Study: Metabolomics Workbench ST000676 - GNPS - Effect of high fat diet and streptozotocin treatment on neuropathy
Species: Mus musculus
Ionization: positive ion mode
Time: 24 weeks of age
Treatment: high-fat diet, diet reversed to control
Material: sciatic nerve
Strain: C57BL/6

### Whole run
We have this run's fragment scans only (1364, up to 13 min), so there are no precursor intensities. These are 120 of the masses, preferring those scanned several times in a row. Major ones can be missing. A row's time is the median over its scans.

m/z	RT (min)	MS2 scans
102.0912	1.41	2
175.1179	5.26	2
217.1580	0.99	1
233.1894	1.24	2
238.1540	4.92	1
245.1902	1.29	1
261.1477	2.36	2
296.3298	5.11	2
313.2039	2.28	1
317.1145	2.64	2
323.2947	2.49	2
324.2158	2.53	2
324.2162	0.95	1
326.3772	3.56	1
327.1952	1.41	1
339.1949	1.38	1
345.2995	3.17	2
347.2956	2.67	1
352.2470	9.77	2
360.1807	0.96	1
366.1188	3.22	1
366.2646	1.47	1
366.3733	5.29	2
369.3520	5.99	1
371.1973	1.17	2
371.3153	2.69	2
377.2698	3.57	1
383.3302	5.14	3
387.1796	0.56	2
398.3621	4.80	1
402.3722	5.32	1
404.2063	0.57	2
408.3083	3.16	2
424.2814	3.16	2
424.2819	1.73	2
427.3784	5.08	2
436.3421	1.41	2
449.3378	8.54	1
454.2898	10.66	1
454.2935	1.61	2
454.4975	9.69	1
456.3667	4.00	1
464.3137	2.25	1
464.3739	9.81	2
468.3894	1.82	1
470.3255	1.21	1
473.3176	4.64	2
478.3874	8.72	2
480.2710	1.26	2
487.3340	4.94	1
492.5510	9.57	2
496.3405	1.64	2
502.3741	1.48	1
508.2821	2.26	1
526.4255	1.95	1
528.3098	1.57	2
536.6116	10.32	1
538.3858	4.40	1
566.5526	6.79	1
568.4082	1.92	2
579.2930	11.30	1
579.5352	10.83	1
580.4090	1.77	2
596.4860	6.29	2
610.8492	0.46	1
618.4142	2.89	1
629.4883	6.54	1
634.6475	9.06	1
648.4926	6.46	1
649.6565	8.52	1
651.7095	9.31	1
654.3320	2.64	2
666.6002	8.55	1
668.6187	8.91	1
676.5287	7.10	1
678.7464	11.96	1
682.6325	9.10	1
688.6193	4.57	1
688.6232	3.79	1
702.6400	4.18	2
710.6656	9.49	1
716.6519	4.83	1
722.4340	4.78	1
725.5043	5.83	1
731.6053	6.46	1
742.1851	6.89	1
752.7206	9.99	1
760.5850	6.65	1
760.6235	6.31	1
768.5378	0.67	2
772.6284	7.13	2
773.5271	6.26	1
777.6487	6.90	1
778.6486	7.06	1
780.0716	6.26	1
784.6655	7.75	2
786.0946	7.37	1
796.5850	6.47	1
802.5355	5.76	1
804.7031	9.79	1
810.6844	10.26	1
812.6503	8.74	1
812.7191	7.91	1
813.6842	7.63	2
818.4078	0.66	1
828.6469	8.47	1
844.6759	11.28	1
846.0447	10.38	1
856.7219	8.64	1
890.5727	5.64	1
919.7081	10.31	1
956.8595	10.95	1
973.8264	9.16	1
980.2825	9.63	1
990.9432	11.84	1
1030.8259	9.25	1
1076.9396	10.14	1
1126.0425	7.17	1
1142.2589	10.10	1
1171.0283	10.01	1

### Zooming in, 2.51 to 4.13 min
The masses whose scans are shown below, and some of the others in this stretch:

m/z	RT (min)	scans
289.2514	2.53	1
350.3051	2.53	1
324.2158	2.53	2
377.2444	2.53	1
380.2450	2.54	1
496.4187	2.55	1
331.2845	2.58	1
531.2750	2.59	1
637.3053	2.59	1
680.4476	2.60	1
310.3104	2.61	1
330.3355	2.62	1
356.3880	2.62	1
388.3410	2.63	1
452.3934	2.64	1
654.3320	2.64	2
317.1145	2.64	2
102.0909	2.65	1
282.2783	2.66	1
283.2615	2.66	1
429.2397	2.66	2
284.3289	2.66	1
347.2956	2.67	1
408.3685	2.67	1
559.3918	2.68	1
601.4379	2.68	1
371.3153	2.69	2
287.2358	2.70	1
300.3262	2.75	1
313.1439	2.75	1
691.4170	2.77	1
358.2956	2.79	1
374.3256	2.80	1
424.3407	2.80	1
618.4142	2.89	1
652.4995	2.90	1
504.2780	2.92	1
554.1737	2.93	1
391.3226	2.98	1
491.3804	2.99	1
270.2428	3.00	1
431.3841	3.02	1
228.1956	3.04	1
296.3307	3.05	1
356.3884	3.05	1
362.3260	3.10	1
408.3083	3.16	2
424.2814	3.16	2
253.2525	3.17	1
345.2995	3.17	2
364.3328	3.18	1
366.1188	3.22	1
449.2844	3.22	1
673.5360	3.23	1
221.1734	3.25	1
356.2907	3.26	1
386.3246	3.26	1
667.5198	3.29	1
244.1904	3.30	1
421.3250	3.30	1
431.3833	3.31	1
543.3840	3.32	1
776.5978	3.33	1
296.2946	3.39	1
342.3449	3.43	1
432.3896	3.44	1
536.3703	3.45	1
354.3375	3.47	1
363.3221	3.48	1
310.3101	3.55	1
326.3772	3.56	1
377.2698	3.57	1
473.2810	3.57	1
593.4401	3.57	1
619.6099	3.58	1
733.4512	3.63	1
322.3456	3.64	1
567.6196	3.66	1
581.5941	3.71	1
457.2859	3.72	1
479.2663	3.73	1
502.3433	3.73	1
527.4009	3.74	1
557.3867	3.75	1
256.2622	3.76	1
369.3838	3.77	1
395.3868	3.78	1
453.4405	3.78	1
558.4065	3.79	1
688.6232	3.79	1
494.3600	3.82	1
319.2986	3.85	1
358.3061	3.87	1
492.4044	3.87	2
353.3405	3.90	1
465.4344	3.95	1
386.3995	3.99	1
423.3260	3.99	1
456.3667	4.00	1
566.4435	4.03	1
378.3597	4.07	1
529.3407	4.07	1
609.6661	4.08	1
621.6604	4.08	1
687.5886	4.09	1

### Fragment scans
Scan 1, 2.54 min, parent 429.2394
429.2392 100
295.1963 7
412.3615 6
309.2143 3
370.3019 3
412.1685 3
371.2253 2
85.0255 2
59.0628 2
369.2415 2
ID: Ion formula probably C24H38KO4+. This ion alone may not settle the call.

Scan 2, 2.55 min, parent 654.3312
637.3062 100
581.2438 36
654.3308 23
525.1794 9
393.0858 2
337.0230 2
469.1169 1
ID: Tentatively CC(C)(C)c1ccc(OP2(=O)OCC3(CO2)COP(=O)(Oc2ccc(C(C)(C)C)cc2C(C)(C)C)OC3)c(C(C)(C)C)c1 (C33H50O8P2, [M+NH4]+). (p = 0.63).
Assigned peaks: 525.1794: C25H35O8P2+; 581.2438: C29H43O8P2+ loss of C4H11N; 637.3062: C33H51O8P2+ loss of NH3; 654.3308: precursor
Structure candidates for C33H50O8P2 [M+NH4]+, most likely first: CC(C)(C)c1ccc(OP2(=O)OCC3(CO2)COP(=O)(Oc2ccc(C(C)(C)C)cc2C(C)(C)C)OC3)c(C(C)(C)C)c1 (0.63); other (0.37)

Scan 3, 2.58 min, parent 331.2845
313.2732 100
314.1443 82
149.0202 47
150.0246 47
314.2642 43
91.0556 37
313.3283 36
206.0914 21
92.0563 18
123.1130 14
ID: Tentatively the lipid MG 16:0 (C19H38O4, [M+H]+).

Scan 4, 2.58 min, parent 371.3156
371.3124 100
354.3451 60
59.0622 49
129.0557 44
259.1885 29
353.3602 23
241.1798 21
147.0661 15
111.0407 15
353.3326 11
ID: Ion formula probably C22H43O4+.

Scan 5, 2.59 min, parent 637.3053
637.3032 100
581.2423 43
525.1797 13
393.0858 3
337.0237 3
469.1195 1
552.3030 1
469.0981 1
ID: Elutes with scan 2, and together they fit one molecule, C33H50O8P2, as [M+NH4]+ there and [M+H]+ here. So this ion is probably C33H51O8P2+.
Assigned peaks: 393.0858: C15H23O8P2+; 525.1797: C25H35O8P2+; 581.2423: C29H43O8P2+ loss of C4H8; 637.3032: precursor

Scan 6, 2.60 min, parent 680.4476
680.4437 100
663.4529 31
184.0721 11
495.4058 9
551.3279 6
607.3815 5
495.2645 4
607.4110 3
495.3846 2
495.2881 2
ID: Ion formula probably C34H67NO10P+. This scan alone may not settle the call.

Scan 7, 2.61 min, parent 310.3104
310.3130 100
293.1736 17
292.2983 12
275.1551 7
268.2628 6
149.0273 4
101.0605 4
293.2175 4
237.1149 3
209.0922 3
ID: Losses from the precursor: H2O to 292.2983, C3H6 to 268.2628.

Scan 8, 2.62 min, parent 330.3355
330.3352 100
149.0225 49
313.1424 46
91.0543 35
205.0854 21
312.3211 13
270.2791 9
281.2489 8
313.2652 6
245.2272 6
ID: Ion formula probably C20H44NO2+.

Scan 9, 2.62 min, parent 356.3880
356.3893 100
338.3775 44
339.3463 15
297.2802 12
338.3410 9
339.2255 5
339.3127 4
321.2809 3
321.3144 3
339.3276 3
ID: Ion formula probably C23H50NO+. (p = 0.80).
Assigned peaks: 338.3775: C23H48N+ loss of H2O; 356.3893: precursor
Structure candidates for C23H49NO [M+H]+, most likely first: 18-(pentylamino)octadecan-7-ol, CCCCCCC(O)CCCCCCCCCCCNCCCCC (0.40); other (0.60)

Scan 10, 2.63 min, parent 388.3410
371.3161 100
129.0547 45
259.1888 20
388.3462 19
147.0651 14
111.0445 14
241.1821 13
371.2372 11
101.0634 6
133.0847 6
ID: Likely Di(2-ethylhexyl) adipate, CCCCC(CC)COC(=O)CCCCC(=O)OCC(CC)CCCC (C22H42O4, [M+NH4]+). (p = 0.83).
Assigned peaks: 111.0445: C6H7O2+; 129.0547: C6H9O3+; 147.0651: C6H11O4+; 259.1888: C14H27O4+; 371.3161: C22H43O4+ loss of NH3
Structure candidates for C22H42O4 [M+NH4]+, most likely first: Di(2-ethylhexyl) adipate, CCCCC(CC)COC(=O)CCCCC(=O)OCC(CC)CCCC (0.83); Dioctyl adipate, CCCCCCCCOC(=O)CCCCC(=O)OCCCCCCCC (0.07); other (0.10)

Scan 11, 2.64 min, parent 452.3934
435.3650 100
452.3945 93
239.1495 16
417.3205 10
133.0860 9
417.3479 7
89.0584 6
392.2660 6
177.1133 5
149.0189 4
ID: [M+NH4]+ of C24H50O6; a weak lead is CCCCCCCCCCCCCCOCCOCCOCCOCCOCCO or something close to it. This scan alone may not settle the call. (p = 0.54).
Assigned peaks: 239.1495: C10H23O6+; 435.3650: C24H51O6+ loss of NH3; 452.3945: precursor

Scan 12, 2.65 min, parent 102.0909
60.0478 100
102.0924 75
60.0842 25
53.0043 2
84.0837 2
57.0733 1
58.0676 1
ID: Ion formula probably C5H12NO+.

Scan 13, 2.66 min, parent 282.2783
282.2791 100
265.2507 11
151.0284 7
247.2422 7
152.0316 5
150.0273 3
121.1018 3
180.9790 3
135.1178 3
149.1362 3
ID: Ion formula probably C18H36NO+.

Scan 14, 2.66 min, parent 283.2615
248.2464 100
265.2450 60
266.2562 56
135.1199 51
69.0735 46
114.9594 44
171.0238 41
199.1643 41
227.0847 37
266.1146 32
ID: Ion formula probably C18H35O2+. This scan alone may not settle the call.

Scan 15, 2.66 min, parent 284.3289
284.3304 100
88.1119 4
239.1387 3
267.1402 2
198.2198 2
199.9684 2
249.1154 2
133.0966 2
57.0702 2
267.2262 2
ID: Fragments with one fitting formula: 57.0702 C4H9+.

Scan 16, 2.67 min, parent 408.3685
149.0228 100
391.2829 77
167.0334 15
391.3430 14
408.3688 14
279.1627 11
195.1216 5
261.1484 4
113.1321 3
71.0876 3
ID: Composition C22H50NO5+; not identified further. This scan alone may not settle the call.

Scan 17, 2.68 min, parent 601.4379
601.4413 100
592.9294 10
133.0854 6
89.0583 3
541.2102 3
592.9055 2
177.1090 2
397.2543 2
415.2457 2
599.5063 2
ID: Unknown.

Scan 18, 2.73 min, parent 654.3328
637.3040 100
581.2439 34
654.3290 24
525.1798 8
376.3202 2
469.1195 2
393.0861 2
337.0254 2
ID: Tentatively CC(C)(C)c1ccc(OP2(=O)OCC3(CO2)COP(=O)(Oc2ccc(C(C)(C)C)cc2C(C)(C)C)OC3)c(C(C)(C)C)c1 (C33H50O8P2, [M+NH4]+). (p = 0.63).
Assigned peaks: 525.1798: C25H35O8P2+; 581.2439: C29H43O8P2+ loss of C4H11N; 637.3040: C33H51O8P2+ loss of NH3; 654.3290: precursor
Structure candidates for C33H50O8P2 [M+NH4]+, most likely first: CC(C)(C)c1ccc(OP2(=O)OCC3(CO2)COP(=O)(Oc2ccc(C(C)(C)C)cc2C(C)(C)C)OC3)c(C(C)(C)C)c1 (0.63); other (0.37)

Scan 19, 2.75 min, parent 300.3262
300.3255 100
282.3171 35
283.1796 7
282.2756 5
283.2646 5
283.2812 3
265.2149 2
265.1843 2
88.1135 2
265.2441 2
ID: Ion formula probably C19H42NO+. This scan alone may not settle the call.

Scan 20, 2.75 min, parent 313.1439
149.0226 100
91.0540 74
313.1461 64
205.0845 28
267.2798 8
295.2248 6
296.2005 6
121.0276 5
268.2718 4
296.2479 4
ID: Ranked ion formulas (unconfirmed): C19H21O4+, score 0.68. If right, neutral C19H20O4, [M+H]+. Assuming C19H21O4+: assigned product ions: 205.0845 C12H13O3+, 149.0226 C8H5O3+, 121.0276 C7H5O2+, 91.0540 C7H7+.

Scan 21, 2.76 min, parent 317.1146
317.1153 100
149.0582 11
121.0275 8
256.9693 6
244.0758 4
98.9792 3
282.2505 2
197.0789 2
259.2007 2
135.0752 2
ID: Ion formula probably C16H22KO4+. This ion alone may not settle the call.

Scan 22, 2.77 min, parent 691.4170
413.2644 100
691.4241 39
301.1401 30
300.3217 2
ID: Ion formula probably C40H60NaO8+. (p = 0.90).
Assigned peaks: 301.1401: C16H22NaO4+; 413.2644: C24H38NaO4+; 691.4241: precursor

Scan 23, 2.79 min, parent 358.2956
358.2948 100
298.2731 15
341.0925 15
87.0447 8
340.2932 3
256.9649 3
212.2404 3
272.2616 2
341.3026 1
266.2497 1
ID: Losses from the precursor: C2H4O2 to 298.2731. Fragments with one fitting formula: 87.0447 C4H7O2+.

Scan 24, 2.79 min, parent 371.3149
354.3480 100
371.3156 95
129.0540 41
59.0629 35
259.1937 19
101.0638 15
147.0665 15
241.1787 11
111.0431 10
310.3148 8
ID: Appears at about the same time as scan 10, and together they fit one molecule, C22H42O4, as [M+NH4]+ there and [M+H]+ here. That would make the ion C22H43O4+.

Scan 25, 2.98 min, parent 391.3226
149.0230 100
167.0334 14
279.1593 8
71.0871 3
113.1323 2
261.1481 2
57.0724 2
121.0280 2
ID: Likely formula C25H42O3 ([M+H]+, ion C25H43O3+).

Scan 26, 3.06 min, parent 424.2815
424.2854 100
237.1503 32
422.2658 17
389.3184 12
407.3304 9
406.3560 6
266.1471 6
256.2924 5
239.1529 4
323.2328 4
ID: Ion formula probably C27H38NO3+. This scan alone may not settle the call.

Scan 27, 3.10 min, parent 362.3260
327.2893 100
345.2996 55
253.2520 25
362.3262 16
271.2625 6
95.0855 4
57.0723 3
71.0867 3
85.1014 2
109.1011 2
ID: Probably MG 17:0, C20H40O4, as [M+NH4]+. (p = 0.83).
Assigned peaks: 253.2520: C17H33O+; 271.2625: C17H35O2+ loss of C3H9NO2; 327.2893: C20H39O3+ loss of H2O + NH3; 345.2996: C20H41O4+ loss of NH3; 362.3262: precursor

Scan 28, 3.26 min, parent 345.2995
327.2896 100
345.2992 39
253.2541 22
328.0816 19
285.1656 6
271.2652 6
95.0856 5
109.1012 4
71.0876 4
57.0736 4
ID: Appears at about the same time as scan 27, and together they fit one molecule, C20H40O4, as [M+NH4]+ there and [M+H]+ here. Tentatively the lipid MG 17:0 (C20H40O4, [M+H]+). This scan alone may not settle the call. (p = 0.59).
Assigned peaks: 95.0856: C7H11+; 109.1012: C8H13+; 327.2896: C20H39O3+ loss of H2O; 345.2992: precursor

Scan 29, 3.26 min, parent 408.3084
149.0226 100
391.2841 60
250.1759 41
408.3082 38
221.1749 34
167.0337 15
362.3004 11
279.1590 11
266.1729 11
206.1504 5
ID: Likely formula C24H38O4 ([M+NH4]+, ion C24H42NO4+). (p = 0.86).
Assigned peaks: 149.0226: C8H5O3+; 167.0337: C8H7O4+; 221.1749: C11H25O4+; 266.1729: C15H24NO3+; 279.1590: C16H23O4+; 391.2841: C24H39O4+ loss of NH3; 408.3082: precursor

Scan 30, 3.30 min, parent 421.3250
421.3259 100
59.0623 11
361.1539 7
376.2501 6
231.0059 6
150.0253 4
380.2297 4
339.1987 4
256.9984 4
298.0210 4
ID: Unassigned.

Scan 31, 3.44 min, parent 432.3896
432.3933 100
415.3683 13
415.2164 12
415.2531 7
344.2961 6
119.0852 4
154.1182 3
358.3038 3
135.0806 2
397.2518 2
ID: Fragments with one fitting formula: 135.0806 C9H11O+, 119.0852 C9H11+.

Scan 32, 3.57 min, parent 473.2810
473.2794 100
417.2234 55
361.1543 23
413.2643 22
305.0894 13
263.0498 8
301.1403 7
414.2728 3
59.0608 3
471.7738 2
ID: Ion formula probably C28H42O4P+. This scan alone may not settle the call.

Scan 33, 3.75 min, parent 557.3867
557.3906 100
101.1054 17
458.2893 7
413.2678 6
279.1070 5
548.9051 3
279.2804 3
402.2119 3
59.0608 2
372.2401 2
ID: Fragments with one fitting formula: 59.0608 C2H7N2+.

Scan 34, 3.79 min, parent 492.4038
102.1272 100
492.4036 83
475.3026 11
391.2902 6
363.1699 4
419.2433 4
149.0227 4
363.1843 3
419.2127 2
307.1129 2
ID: Ion formula probably C30H54NO4+. This scan alone may not settle the call. (p = 0.80)

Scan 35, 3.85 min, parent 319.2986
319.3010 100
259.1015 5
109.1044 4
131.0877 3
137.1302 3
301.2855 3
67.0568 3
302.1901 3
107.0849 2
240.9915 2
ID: Ion formula probably C22H39O+. This scan alone may not settle the call.

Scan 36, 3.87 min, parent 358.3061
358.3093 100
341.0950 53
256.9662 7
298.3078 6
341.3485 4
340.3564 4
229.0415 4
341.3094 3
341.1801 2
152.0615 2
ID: Ion formula probably C22H41NNaO+. This ion alone may not settle the call.

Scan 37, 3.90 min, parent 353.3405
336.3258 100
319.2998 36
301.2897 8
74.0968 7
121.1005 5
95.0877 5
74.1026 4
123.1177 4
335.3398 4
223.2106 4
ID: Fragments with one fitting formula: 121.1005 C9H13+, 74.0968 C4H12N+.

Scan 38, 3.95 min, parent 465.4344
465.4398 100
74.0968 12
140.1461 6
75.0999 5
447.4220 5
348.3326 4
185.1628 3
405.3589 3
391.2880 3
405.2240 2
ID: Losses from the precursor: H2O to 447.4220. Fragments with one fitting formula: 74.0968 C4H12N+.

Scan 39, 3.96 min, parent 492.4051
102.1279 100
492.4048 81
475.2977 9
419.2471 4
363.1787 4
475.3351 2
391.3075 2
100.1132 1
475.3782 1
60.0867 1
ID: Ion formula probably C30H54NO4+. (p = 0.81)

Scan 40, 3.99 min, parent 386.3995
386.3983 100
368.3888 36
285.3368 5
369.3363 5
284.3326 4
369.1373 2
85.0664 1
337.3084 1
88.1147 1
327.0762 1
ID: Likely formula C24H51NO2 ([M+H]+, ion C24H52NO2+). This scan alone may not settle the call. (p = 0.75).
Assigned peaks: 368.3888: C24H50NO+ loss of H2O; 386.3983: precursor

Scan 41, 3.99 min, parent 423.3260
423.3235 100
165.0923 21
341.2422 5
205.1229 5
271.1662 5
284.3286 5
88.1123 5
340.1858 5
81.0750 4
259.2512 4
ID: Ion formula probably C29H43O2+.

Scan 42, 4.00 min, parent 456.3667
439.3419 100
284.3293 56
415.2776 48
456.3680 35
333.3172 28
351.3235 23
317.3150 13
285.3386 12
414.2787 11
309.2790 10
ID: Composition C26H50NO5+; not identified further. This scan alone may not settle the call. (p = 0.94).
Assigned peaks: 284.3293: C19H42N+; 309.2790: C20H37O2+; 351.3235: C23H43O2+; 439.3419: C26H47O5+ loss of NH3; 456.3680: precursor

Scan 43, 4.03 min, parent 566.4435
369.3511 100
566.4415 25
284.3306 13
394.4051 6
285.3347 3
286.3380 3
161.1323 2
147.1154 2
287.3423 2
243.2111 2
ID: [M+NH4]+ of C33H56O6; a weak lead is cholesteryl galactoside, CC(C)CCCC(C)C1CCC2C3CC=C4CC(OC5OC(CO)C(O)C(O)C5O)CCC4(C)C3CCC12C or something close to it. This scan alone may not settle the call. (p = 0.54).
Assigned peaks: 284.3306: C19H42N+; 369.3511: C27H45+; 394.4051: C26H52NO+; 566.4415: precursor

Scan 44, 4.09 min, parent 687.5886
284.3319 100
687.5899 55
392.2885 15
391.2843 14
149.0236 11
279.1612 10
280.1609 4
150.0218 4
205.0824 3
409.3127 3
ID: Ranked ion formulas (unconfirmed): C39H79N2O7+, score 0.12.

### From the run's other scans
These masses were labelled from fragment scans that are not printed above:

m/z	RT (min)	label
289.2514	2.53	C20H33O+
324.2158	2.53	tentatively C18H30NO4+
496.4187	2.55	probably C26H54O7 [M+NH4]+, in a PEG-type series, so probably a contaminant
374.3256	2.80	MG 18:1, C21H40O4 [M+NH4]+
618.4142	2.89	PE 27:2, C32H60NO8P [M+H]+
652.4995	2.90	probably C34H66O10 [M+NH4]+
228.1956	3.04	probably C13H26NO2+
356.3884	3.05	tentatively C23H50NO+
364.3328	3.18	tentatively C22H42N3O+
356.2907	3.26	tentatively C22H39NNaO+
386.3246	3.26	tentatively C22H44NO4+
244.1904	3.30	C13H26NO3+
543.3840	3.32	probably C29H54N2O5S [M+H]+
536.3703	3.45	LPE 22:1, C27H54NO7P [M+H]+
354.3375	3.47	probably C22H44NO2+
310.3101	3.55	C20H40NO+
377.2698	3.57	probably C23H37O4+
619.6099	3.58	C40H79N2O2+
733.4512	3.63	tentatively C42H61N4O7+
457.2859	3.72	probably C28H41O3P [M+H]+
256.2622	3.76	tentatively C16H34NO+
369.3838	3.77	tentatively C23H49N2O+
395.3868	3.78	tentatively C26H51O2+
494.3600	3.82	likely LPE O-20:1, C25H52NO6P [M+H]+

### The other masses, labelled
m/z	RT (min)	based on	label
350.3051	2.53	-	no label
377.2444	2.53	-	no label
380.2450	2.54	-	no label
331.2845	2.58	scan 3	tentatively MG 16:0, C19H38O4 [M+H]+
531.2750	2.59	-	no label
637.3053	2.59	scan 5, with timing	probably [M+H]+ of the molecule that gives 654.3320 (C33H50O8P2), usually a lab contaminant
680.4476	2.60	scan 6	tentatively C34H67NO10P+
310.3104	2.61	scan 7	no label
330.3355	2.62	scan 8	tentatively C20H44NO2+
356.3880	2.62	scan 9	tentatively C23H50NO+
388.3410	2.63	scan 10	likely Di(2-ethylhexyl) adipate, C22H42O4 [M+NH4]+, usually a lab contaminant
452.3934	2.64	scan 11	tentatively CCCCCCCCCCCCCCOCCOCCOCCOCCOCCO or an isomer, C24H50O6 [M+NH4]+, usually a lab contaminant
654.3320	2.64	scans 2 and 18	tentatively CC(C)(C)c1ccc(OP2(=O)OCC3(CO2)COP(=O)(Oc2ccc(C(C)(C)C)cc2C(C)(C)C)OC3)c(C(C)(C)C)c1, C33H50O8P2 [M+NH4]+, usually a lab contaminant
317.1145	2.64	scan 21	tentatively C16H22KO4+
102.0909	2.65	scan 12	tentatively C5H12NO+
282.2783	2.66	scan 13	tentatively C18H36NO+
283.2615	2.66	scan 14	tentatively C18H35O2+
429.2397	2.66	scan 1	tentatively C24H38KO4+
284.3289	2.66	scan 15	no label
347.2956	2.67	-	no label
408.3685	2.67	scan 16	probably C22H50NO5+, in a PEG-type series, so probably a contaminant
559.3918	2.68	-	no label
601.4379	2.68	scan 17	no label
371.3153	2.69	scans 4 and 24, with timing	probably [M+H]+ of the molecule that gives 388.3410 (likely Di(2-ethylhexyl) adipate), usually a lab contaminant
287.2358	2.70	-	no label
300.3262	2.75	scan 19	tentatively C19H42NO+
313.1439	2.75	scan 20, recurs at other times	no label (perhaps background, or a peak's tail)
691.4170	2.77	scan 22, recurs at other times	tentatively C40H60NaO8+ (perhaps background, or a peak's tail)
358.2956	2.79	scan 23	no label
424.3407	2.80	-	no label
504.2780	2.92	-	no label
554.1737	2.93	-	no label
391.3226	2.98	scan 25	probably C25H42O3 [M+H]+
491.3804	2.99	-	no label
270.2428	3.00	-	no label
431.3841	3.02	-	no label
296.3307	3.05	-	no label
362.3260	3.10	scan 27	likely MG 17:0, C20H40O4 [M+NH4]+
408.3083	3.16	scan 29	probably C24H38O4 [M+NH4]+
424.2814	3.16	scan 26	tentatively C27H38NO3+
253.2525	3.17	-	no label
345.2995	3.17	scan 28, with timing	probably [M+H]+ of the molecule that gives 362.3260 (likely MG 17:0)
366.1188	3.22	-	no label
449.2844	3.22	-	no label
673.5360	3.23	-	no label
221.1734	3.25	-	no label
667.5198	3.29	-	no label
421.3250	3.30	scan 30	no label
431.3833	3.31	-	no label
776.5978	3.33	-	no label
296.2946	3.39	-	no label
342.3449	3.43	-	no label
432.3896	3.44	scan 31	no label
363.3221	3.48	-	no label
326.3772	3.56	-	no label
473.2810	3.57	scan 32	tentatively C28H42O4P+
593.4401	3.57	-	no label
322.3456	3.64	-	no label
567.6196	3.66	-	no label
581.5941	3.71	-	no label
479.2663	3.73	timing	probably [M+Na]+ of the molecule that gives 457.2859 (C28H41O3P)
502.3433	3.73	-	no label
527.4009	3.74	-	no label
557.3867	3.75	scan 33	no label
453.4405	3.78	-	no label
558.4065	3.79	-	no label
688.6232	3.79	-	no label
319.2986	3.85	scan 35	tentatively C22H39O+
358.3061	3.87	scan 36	tentatively C22H41NNaO+
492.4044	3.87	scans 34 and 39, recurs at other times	tentatively C30H54NO4+ (perhaps background, or a peak's tail)
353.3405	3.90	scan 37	no label
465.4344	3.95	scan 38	no label
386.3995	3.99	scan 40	probably C24H51NO2 [M+H]+
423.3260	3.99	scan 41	tentatively C29H43O2+
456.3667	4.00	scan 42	probably C26H50NO5+
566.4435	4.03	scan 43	tentatively cholesteryl galactoside or an isomer, C33H56O6 [M+NH4]+
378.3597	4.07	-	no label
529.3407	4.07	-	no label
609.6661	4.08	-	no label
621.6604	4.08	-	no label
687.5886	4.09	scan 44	no label

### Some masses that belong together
- At 2.63 min, 2 masses probably come from one molecule, likely Di(2-ethylhexyl) adipate (C22H42O4), usually a lab contaminant: 388.3410 [M+NH4]+ and 371.3153 [M+H]+.
- At 2.64 min, 2 masses probably come from one molecule, tentatively CC(C)(C)c1ccc(OP2(=O)OCC3(CO2)COP(=O)(Oc2ccc(C(C)(C)C)cc2C(C)(C)C)OC3)c(C(C)(C)C)c1 (C33H50O8P2), usually a lab contaminant: 654.3320 [M+NH4]+ and 637.3053 [M+H]+.
- At 3.10 min, 2 masses probably come from one molecule, likely MG 17:0 (C20H40O4): 362.3260 [M+NH4]+ and 345.2995 [M+H]+.
- At 3.72 min, 2 masses probably come from one molecule, C28H41O3P: 457.2859 [M+H]+ and 479.2663 [M+Na]+.